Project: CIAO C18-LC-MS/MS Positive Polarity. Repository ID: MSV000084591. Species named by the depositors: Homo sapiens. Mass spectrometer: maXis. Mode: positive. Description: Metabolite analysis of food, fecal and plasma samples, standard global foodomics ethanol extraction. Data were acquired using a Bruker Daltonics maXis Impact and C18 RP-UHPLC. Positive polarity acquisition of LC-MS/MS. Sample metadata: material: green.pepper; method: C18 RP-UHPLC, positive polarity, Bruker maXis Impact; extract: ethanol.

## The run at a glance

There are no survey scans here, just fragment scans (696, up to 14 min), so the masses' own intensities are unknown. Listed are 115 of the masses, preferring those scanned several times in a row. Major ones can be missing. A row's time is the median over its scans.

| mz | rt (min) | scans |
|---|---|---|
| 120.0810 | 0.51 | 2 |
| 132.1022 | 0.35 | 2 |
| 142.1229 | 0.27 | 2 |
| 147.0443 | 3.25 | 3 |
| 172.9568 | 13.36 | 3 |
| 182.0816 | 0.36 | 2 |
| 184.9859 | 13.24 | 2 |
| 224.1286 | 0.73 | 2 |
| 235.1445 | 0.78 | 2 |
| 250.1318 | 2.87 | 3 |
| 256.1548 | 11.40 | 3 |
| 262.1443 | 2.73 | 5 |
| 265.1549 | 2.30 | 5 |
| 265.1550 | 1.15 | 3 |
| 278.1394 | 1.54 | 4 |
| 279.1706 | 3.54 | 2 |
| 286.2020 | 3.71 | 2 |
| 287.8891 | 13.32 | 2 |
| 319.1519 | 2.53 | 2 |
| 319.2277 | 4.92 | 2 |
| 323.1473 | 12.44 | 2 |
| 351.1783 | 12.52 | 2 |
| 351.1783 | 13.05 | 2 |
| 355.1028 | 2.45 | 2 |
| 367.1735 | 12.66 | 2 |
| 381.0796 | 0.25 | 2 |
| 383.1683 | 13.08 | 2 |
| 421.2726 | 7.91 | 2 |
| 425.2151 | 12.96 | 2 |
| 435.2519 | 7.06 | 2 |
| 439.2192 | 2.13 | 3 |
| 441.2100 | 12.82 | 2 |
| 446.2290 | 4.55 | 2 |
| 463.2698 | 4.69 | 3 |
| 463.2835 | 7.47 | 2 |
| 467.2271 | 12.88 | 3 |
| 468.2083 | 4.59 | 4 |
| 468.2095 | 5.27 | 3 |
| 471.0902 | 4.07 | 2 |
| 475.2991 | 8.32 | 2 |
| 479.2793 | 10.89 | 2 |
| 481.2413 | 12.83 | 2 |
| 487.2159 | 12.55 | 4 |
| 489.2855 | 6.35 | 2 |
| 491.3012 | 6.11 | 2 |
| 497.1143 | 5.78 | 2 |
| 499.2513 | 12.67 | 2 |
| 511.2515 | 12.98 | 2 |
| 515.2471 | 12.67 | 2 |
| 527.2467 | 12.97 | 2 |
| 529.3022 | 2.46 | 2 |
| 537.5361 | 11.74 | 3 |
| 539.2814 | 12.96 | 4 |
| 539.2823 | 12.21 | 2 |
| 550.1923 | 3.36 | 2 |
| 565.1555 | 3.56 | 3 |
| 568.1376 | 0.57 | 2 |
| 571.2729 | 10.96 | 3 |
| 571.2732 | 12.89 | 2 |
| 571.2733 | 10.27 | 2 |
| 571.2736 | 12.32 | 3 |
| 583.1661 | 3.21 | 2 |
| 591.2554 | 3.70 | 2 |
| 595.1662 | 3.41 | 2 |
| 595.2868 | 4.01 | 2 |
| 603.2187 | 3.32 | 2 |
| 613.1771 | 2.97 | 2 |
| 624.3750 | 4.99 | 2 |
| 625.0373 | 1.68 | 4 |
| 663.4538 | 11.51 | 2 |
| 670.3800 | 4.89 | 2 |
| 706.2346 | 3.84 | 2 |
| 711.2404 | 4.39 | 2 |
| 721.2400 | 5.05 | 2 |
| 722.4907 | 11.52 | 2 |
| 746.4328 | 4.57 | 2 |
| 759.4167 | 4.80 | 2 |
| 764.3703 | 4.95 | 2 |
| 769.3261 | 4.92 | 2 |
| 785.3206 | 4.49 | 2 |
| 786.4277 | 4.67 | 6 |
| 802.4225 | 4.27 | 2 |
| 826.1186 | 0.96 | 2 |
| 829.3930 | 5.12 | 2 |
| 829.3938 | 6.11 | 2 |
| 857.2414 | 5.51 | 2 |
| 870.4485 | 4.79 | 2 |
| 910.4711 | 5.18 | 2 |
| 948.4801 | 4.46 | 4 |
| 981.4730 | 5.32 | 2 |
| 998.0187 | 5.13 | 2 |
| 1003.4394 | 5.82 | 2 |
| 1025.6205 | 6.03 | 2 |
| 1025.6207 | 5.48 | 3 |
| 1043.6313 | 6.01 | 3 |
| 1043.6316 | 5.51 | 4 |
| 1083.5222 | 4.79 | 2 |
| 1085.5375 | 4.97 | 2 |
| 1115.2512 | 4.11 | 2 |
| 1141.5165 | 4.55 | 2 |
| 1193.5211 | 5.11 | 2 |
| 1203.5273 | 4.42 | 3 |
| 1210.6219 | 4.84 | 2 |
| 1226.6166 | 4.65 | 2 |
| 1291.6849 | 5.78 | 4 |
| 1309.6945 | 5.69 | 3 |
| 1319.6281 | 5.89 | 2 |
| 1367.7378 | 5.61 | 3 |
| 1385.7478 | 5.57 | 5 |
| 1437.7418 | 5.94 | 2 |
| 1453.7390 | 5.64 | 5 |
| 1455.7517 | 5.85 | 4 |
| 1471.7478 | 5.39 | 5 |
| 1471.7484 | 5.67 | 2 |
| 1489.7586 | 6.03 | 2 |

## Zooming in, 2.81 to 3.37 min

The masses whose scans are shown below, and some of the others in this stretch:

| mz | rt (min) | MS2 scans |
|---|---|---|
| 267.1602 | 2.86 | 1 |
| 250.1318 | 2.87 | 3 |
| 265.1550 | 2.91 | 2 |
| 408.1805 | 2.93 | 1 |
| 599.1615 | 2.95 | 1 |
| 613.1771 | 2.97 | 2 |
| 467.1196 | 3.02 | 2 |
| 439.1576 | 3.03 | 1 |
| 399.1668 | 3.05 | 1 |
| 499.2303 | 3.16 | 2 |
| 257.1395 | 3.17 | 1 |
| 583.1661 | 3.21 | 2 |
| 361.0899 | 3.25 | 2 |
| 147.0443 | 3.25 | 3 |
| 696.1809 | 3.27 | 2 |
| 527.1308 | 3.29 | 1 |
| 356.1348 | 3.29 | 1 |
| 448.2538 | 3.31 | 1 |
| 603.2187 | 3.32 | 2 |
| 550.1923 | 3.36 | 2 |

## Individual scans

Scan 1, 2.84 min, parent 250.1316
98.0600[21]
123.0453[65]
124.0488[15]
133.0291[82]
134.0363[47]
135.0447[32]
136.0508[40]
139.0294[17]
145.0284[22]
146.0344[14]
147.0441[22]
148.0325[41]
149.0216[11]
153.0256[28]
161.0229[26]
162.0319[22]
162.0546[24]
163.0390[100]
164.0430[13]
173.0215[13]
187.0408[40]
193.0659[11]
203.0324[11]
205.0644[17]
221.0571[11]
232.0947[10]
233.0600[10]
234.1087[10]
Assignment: By mass alone: 98.0600 C5H8NO+. No formula scored well. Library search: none.

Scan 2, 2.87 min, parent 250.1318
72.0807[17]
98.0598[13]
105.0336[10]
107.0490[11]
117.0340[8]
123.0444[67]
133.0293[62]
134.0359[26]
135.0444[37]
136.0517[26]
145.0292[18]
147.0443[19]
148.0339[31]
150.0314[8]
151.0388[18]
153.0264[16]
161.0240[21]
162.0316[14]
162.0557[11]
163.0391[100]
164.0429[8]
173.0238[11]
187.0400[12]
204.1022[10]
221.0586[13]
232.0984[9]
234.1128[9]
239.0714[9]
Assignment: By mass alone: 72.0807 C4H10N+. No formula scored well. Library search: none.

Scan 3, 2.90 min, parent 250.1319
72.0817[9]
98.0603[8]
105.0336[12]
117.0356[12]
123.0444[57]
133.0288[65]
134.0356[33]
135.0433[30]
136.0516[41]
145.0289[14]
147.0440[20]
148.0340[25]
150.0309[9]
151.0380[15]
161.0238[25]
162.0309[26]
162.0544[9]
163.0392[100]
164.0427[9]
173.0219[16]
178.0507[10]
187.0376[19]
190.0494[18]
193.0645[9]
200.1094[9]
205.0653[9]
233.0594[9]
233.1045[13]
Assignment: Losses from the precursor: NH3 to 233.1045. By mass alone: 98.0603 C5H8NO+. No formula scored well. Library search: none.

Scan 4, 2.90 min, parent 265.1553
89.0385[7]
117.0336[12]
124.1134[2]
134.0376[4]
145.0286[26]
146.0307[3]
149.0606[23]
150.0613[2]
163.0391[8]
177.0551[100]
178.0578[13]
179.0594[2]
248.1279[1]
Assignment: Neutral formula C14H20N2O3 ([M+H]+); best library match Feruloylputrescine, SMILES C(=CC(=O)NCCCCN)c1ccc(O)c(OC)c1. Stereochemistry is not determined. (Phenylpropanoids and polyketides / Cinnamic acids and derivatives)

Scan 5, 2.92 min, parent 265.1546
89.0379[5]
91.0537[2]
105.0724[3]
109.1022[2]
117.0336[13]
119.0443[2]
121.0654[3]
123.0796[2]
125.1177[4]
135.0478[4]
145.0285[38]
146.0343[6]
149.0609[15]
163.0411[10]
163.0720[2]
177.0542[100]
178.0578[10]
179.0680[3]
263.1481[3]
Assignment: Tentatively Feruloylputrescine, COc1cc(C=CC(=O)NCCCCN)ccc1O (C14H20N2O3, [M+H]+). (p = 0.61). Class: Cinnamic acids and derivatives.
Structure candidates for C14H20N2O3 [M+H]+, most likely first:
Feruloylputrescine, COc1cc(C=CC(=O)NCCCCN)ccc1O: 61%
none of these: 39%

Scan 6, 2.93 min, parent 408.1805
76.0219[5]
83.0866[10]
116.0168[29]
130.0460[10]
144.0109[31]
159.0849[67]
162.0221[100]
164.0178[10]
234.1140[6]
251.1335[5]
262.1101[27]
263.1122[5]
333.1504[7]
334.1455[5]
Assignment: Ion C16H30N3O7S+, likely [M+H]+ of C16H29N3O7S; structure open. (p = 0.98) Class: Carboxylic acids and derivatives.

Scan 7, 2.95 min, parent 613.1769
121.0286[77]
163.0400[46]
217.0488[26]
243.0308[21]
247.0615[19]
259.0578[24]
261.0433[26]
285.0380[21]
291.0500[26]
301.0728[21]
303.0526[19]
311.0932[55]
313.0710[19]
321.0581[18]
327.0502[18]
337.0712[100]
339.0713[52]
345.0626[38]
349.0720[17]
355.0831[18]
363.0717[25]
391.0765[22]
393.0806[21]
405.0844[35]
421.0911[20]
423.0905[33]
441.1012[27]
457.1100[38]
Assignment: Tentatively O=C(CC(=O)c1c(O)c(C2OC(CO)C(O)C(O)C2O)c(O)c(C2OC(CO)C(O)C(O)C2O)c1O)c1ccc(O)cc1 or a related isomer (C27H32O16, [M+H]+). (p = 0.51).
Structure candidates for C27H32O16 [M+H]+, most likely first:
O=C(CC(=O)c1c(O)c(C2OC(CO)C(O)C(O)C2O)c(O)c(C2OC(CO)C(O)C(O)C2O)c1O)c1ccc(O)cc1: 41%
O=C1CC(O)(c2ccc(O)cc2)Oc2c1c(O)c(C1OC(CO)C(O)C(O)C1O)c(O)c2C1OC(CO)C(O)C(O)C1O: 14%
none of these: 45%

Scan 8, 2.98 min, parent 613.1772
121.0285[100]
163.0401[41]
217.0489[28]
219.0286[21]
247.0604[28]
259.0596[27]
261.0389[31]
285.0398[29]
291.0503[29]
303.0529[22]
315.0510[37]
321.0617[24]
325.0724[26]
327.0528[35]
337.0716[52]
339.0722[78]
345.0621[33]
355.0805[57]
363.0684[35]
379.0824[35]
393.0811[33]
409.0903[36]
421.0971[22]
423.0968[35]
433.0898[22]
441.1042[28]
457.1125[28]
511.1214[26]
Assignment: Tentatively O=C(CC(=O)c1c(O)c(C2OC(CO)C(O)C(O)C2O)c(O)c(C2OC(CO)C(O)C(O)C2O)c1O)c1ccc(O)cc1 or a related isomer (C27H32O16, [M+H]+). (p = 0.52).
Structure candidates for C27H32O16 [M+H]+, most likely first:
O=C(CC(=O)c1c(O)c(C2OC(CO)C(O)C(O)C2O)c(O)c(C2OC(CO)C(O)C(O)C2O)c1O)c1ccc(O)cc1: 41%
O=C1CC(O)(c2ccc(O)cc2)Oc2c1c(O)c(C1OC(CO)C(O)C(O)C1O)c(O)c2C1OC(CO)C(O)C(O)C1O: 14%
none of these: 45%

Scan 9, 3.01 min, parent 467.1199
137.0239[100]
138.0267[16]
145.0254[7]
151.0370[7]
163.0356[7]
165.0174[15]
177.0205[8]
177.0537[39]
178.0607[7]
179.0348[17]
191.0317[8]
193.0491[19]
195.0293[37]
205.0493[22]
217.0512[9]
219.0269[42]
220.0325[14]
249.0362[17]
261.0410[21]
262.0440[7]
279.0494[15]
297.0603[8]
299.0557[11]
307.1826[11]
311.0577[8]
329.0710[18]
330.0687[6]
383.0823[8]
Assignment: Ion C21H23O12+, likely [M+H]+ of C21H22O12; structure open. (p = 0.95)

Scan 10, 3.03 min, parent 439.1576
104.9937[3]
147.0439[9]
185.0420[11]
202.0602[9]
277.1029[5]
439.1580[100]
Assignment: Ion C19H28NaO10+, likely [M+Na]+ of C19H28O10; structure open. This scan alone may not settle the call. (p = 0.90)

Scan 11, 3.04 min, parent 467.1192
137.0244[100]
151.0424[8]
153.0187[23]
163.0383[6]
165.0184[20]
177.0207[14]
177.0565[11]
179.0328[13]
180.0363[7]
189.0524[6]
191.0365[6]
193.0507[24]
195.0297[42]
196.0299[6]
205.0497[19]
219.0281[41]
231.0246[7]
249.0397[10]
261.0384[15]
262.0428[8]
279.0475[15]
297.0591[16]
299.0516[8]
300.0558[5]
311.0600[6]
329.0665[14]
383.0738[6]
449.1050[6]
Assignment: Ion C21H23O12+, likely [M+H]+ of C21H22O12; structure open. This scan alone may not settle the call. (p = 0.90)

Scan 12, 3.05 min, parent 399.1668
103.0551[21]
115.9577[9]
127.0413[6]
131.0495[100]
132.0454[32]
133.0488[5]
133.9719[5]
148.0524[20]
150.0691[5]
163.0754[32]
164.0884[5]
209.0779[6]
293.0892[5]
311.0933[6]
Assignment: Ion C19H27O9+, likely [M+H]+ of C19H26O9; structure open. (p = 0.89)

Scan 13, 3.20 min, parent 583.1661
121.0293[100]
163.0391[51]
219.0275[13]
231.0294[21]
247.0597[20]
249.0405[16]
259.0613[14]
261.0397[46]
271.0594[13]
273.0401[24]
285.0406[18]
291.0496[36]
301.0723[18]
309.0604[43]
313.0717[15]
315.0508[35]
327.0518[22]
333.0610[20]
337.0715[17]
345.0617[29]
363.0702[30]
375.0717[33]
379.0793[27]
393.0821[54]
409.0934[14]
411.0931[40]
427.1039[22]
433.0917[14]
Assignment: Ion C26H31O15+, likely [M+H]+ of C26H30O15; structure open. (p = 0.97).
Structure candidates for C26H30O15 [M+H]+, most likely first:
O=C(CC(=O)c1c(O)c(C2OCC(O)C(O)C2O)c(O)c(C2OC(CO)C(O)C(O)C2O)c1O)c1ccc(O)cc1: 12%
none of these: 88%

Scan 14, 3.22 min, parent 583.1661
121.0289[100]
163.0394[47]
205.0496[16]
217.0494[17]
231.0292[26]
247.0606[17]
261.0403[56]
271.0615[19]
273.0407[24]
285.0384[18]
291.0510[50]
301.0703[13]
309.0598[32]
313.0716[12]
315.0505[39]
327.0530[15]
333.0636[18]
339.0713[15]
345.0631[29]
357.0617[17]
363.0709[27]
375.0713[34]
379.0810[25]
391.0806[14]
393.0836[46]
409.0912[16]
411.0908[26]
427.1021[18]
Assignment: Ion C26H31O15+, likely [M+H]+ of C26H30O15; structure open. (p = 0.97).
Structure candidates for C26H30O15 [M+H]+, most likely first:
O=C(CC(=O)c1c(O)c(C2OCC(O)C(O)C2O)c(O)c(C2OC(CO)C(O)C(O)C2O)c1O)c1ccc(O)cc1: 12%
none of these: 88%

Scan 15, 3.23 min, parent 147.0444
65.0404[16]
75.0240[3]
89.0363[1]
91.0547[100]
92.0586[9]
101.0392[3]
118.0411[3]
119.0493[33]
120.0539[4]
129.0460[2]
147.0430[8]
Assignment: Ion formula C9H7O2+; adduct and structure open. (p = 1.00)

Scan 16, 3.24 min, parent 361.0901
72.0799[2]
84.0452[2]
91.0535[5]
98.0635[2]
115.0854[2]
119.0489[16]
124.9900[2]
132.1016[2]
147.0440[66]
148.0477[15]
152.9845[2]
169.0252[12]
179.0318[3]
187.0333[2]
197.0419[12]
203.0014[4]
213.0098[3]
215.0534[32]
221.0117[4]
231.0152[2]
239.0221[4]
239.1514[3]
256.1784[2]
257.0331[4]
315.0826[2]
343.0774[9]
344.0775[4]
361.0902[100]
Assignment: [M+Na]+ of C16H18O8; probably O=C(C=Cc1ccc(O)cc1)OC1CC(O)(C(=O)O)CC(O)C1O or a near isomer. (p = 0.81). Class: Organooxygen compounds. This scan alone may not settle the call.
Structure candidates for C16H18O8 [M+Na]+, most likely first:
O=C(C=Cc1ccc(O)cc1)OC1CC(O)(C(=O)O)CC(O)C1O: 18%
4-P-Coumaroylquinic acid, O=C(C=Cc1ccc(O)cc1)OC1C(O)CC(O)(C(=O)O)CC1O: 10%
O=C(C=Cc1ccc(O)cc1)OC(=O)C1(O)CC(O)C(O)C(O)C1: 3%
none of these: 69%

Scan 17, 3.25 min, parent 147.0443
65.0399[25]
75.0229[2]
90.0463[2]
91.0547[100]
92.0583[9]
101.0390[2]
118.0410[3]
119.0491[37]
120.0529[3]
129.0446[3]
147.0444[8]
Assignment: Ion formula C9H7O2+; adduct and structure open. (p = 1.00)

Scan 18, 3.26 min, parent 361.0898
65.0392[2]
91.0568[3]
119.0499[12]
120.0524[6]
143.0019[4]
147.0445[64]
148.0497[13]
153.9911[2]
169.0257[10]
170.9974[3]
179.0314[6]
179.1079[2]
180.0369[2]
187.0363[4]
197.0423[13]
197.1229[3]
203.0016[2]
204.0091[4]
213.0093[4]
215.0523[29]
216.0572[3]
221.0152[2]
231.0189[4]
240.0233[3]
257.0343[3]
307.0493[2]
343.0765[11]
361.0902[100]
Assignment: Level 3: C16H18O8 | [M+Na]+ | 1,3,4-trihydroxy-5-[(E)-3-(4-hydroxyphenyl)prop-2-enoyl]oxycyclohexane-1-carboxylic acid or isomer | C1C(OC(=O)C=Cc2ccc(O)cc2)C(O)C(O)CC1(O)C(=O)O. Class: Organic oxygen compounds > Organooxygen compounds.

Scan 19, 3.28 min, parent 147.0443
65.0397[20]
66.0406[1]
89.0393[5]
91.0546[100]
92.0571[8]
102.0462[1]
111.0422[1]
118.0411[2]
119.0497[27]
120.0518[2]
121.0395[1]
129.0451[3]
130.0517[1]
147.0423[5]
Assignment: Ion formula C9H7O2+; adduct and structure open. (p = 1.00)

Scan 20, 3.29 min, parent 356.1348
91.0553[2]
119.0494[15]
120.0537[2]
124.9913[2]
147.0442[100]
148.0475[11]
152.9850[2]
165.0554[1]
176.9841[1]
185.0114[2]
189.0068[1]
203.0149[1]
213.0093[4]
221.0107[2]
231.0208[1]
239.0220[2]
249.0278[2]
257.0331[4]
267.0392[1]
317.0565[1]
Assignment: Elutes with scan 16, and the two masses fit one molecule, C16H18O8, as [M+Na]+ there and [M+NH4]+ here. The ion is then C16H22NO8+.
Structure candidates for C16H18O8 [M+NH4]+, most likely first:
4-P-Coumaroylquinic acid, O=C(C=Cc1ccc(O)cc1)OC1C(O)CC(O)(C(=O)O)CC1O: 9%
O=C(C=Cc1ccc(O)cc1)OC1CC(O)(C(=O)O)CC(O)C1O: 7%
none of these: 84%

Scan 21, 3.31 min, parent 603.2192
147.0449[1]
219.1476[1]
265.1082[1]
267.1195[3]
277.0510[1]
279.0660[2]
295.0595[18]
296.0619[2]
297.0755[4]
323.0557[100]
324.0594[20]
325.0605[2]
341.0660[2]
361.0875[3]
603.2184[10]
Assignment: Candidate ion formulas, none certain: C29H35N2O12+ 0.32. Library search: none.

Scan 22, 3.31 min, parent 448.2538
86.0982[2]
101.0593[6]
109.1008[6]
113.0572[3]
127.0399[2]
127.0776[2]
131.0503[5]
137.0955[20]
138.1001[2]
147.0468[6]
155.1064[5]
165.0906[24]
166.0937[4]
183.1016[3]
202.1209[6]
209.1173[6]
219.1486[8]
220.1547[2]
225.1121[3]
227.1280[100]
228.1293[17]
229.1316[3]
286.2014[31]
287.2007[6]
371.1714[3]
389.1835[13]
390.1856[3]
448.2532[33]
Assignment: Losses from the precursor: C6H10O5 to 286.2014. By mass alone: 109.1008 C8H13+. No formula scored well. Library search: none.

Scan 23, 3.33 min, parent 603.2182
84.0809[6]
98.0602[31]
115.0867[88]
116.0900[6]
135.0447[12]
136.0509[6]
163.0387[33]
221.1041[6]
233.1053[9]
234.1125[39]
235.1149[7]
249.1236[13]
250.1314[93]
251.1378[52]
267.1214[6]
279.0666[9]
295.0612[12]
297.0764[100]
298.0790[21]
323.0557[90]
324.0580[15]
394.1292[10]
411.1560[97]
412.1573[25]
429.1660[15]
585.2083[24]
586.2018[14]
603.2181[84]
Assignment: Losses from the precursor: H2O to 585.2083. Ion formula probably C29H35N2O12+. (p = 0.70)

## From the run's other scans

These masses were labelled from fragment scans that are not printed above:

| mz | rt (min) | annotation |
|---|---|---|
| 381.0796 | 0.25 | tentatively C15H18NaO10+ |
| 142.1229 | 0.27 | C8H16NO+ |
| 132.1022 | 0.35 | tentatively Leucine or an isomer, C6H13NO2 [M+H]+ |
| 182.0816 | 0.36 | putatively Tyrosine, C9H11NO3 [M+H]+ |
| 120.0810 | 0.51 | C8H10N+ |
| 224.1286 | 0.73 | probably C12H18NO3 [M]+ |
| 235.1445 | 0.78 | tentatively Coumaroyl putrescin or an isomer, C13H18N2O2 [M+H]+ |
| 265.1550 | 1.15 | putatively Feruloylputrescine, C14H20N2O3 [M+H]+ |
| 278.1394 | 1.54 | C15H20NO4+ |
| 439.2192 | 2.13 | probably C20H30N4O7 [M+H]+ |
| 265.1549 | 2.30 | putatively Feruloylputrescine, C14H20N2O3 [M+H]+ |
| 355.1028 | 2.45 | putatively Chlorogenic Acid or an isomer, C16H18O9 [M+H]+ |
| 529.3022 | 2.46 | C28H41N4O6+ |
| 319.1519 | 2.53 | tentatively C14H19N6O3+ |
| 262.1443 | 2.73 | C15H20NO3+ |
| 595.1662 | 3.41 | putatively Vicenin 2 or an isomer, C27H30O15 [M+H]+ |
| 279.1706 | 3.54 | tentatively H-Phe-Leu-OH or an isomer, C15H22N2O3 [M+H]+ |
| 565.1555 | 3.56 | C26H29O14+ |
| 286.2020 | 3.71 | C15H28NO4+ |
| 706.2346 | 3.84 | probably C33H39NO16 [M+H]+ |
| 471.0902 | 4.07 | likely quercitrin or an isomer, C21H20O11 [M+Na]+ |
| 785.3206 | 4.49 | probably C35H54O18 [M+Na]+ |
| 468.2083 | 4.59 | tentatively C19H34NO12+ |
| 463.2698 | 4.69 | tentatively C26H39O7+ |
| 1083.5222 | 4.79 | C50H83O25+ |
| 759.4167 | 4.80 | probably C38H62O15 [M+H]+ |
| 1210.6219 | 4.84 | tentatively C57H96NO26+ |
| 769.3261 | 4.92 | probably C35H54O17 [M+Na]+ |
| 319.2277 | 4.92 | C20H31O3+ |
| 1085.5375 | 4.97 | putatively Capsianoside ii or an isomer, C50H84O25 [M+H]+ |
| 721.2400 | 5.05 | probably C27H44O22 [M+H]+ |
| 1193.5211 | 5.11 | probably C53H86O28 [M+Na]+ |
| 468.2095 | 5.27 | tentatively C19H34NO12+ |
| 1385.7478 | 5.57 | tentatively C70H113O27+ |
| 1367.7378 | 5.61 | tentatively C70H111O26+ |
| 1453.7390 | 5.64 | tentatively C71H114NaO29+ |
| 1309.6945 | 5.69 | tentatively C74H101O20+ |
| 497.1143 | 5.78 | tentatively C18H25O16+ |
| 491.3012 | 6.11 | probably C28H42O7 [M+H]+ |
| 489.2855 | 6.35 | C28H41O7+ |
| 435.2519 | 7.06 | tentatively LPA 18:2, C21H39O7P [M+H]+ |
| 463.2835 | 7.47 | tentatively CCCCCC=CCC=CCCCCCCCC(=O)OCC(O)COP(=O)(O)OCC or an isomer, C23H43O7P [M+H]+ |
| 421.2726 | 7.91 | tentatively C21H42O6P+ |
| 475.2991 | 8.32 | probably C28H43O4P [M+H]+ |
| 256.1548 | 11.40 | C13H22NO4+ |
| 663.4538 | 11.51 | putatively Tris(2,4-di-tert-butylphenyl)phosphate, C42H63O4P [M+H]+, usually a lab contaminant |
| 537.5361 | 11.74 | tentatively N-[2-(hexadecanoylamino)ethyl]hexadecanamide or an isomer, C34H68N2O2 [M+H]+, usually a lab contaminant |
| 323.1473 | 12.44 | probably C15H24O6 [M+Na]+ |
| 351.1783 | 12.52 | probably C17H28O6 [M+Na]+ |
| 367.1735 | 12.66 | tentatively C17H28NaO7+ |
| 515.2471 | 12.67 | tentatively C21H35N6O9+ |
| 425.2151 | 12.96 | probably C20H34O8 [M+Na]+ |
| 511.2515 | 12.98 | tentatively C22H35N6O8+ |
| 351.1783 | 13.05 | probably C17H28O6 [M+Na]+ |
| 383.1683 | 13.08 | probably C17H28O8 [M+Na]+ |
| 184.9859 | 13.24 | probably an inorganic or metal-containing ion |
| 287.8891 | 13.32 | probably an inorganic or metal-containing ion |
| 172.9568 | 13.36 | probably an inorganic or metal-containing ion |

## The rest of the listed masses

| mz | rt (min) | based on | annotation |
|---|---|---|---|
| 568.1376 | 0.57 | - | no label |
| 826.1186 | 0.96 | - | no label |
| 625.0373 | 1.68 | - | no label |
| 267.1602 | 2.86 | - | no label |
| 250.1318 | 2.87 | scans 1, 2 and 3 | no label |
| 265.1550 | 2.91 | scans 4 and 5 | putatively Feruloylputrescine, C14H20N2O3 [M+H]+ |
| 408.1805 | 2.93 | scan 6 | probably C16H29N3O7S [M+H]+ |
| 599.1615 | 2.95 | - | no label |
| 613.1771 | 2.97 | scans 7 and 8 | tentatively O=C(CC(=O)c1c(O)c(C2OC(CO)C(O)C(O)C2O)c(O)c(C2OC(CO)C(O)C(O)C2O)c1O)c1ccc(O)cc1 or an isomer, C27H32O16 [M+H]+ |
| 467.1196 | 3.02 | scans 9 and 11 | probably C21H22O12 [M+H]+ |
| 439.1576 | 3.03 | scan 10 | probably C19H28O10 [M+Na]+ |
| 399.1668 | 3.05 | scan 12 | probably C19H26O9 [M+H]+ |
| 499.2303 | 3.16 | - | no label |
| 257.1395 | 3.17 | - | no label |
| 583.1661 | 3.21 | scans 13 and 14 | probably C26H30O15 [M+H]+ |
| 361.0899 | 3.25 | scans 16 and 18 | likely O=C(C=Cc1ccc(O)cc1)OC1CC(O)(C(=O)O)CC(O)C1O or an isomer, C16H18O8 [M+Na]+ |
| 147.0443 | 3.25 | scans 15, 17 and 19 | C9H7O2+ |
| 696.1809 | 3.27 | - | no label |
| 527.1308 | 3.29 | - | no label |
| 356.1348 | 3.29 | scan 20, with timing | probably [M+NH4]+ of the molecule that gives 361.0899 (likely O=C(C=Cc1ccc(O)cc1)OC1CC(O)(C(=O)O)CC(O)C1O or an isomer) |
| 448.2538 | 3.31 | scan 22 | no label |
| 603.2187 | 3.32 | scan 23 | tentatively C29H35N2O12+ |
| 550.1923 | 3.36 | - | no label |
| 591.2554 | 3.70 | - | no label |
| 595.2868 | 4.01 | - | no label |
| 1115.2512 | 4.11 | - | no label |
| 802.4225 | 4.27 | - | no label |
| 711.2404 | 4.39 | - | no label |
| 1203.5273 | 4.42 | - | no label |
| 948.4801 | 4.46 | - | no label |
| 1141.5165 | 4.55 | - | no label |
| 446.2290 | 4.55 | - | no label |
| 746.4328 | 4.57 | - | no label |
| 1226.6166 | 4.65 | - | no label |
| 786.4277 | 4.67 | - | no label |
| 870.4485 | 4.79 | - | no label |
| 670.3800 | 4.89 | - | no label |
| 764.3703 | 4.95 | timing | probably [M+NH4]+ of the molecule that gives 769.3261 (C35H54O17) |
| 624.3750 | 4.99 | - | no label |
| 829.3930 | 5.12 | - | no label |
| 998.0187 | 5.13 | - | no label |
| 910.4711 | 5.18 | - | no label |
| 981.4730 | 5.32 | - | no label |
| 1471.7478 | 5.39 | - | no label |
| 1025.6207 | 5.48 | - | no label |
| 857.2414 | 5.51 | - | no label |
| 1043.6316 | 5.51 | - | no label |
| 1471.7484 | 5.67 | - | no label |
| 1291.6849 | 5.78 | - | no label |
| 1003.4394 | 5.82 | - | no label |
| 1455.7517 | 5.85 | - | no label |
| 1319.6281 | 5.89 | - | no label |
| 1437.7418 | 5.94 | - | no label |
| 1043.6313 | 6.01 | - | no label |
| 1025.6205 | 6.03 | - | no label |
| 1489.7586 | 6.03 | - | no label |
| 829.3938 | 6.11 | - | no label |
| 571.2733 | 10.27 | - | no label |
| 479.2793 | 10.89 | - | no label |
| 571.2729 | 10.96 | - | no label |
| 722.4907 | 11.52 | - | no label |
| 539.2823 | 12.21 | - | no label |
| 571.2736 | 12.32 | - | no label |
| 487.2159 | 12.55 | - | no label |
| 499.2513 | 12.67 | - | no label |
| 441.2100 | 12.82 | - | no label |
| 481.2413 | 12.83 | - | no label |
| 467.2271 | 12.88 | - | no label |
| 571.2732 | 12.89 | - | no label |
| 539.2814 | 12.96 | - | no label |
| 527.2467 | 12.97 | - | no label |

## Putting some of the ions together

- At 3.25 min, 2 masses probably come from one molecule, likely O=C(C=Cc1ccc(O)cc1)OC1CC(O)(C(=O)O)CC(O)C1O or an isomer (C16H18O8): 361.0899 [M+Na]+ and 356.1348 [M+NH4]+.
- At 4.92 min, 2 masses probably come from one molecule, C35H54O17: 769.3261 [M+Na]+ and 764.3703 [M+NH4]+.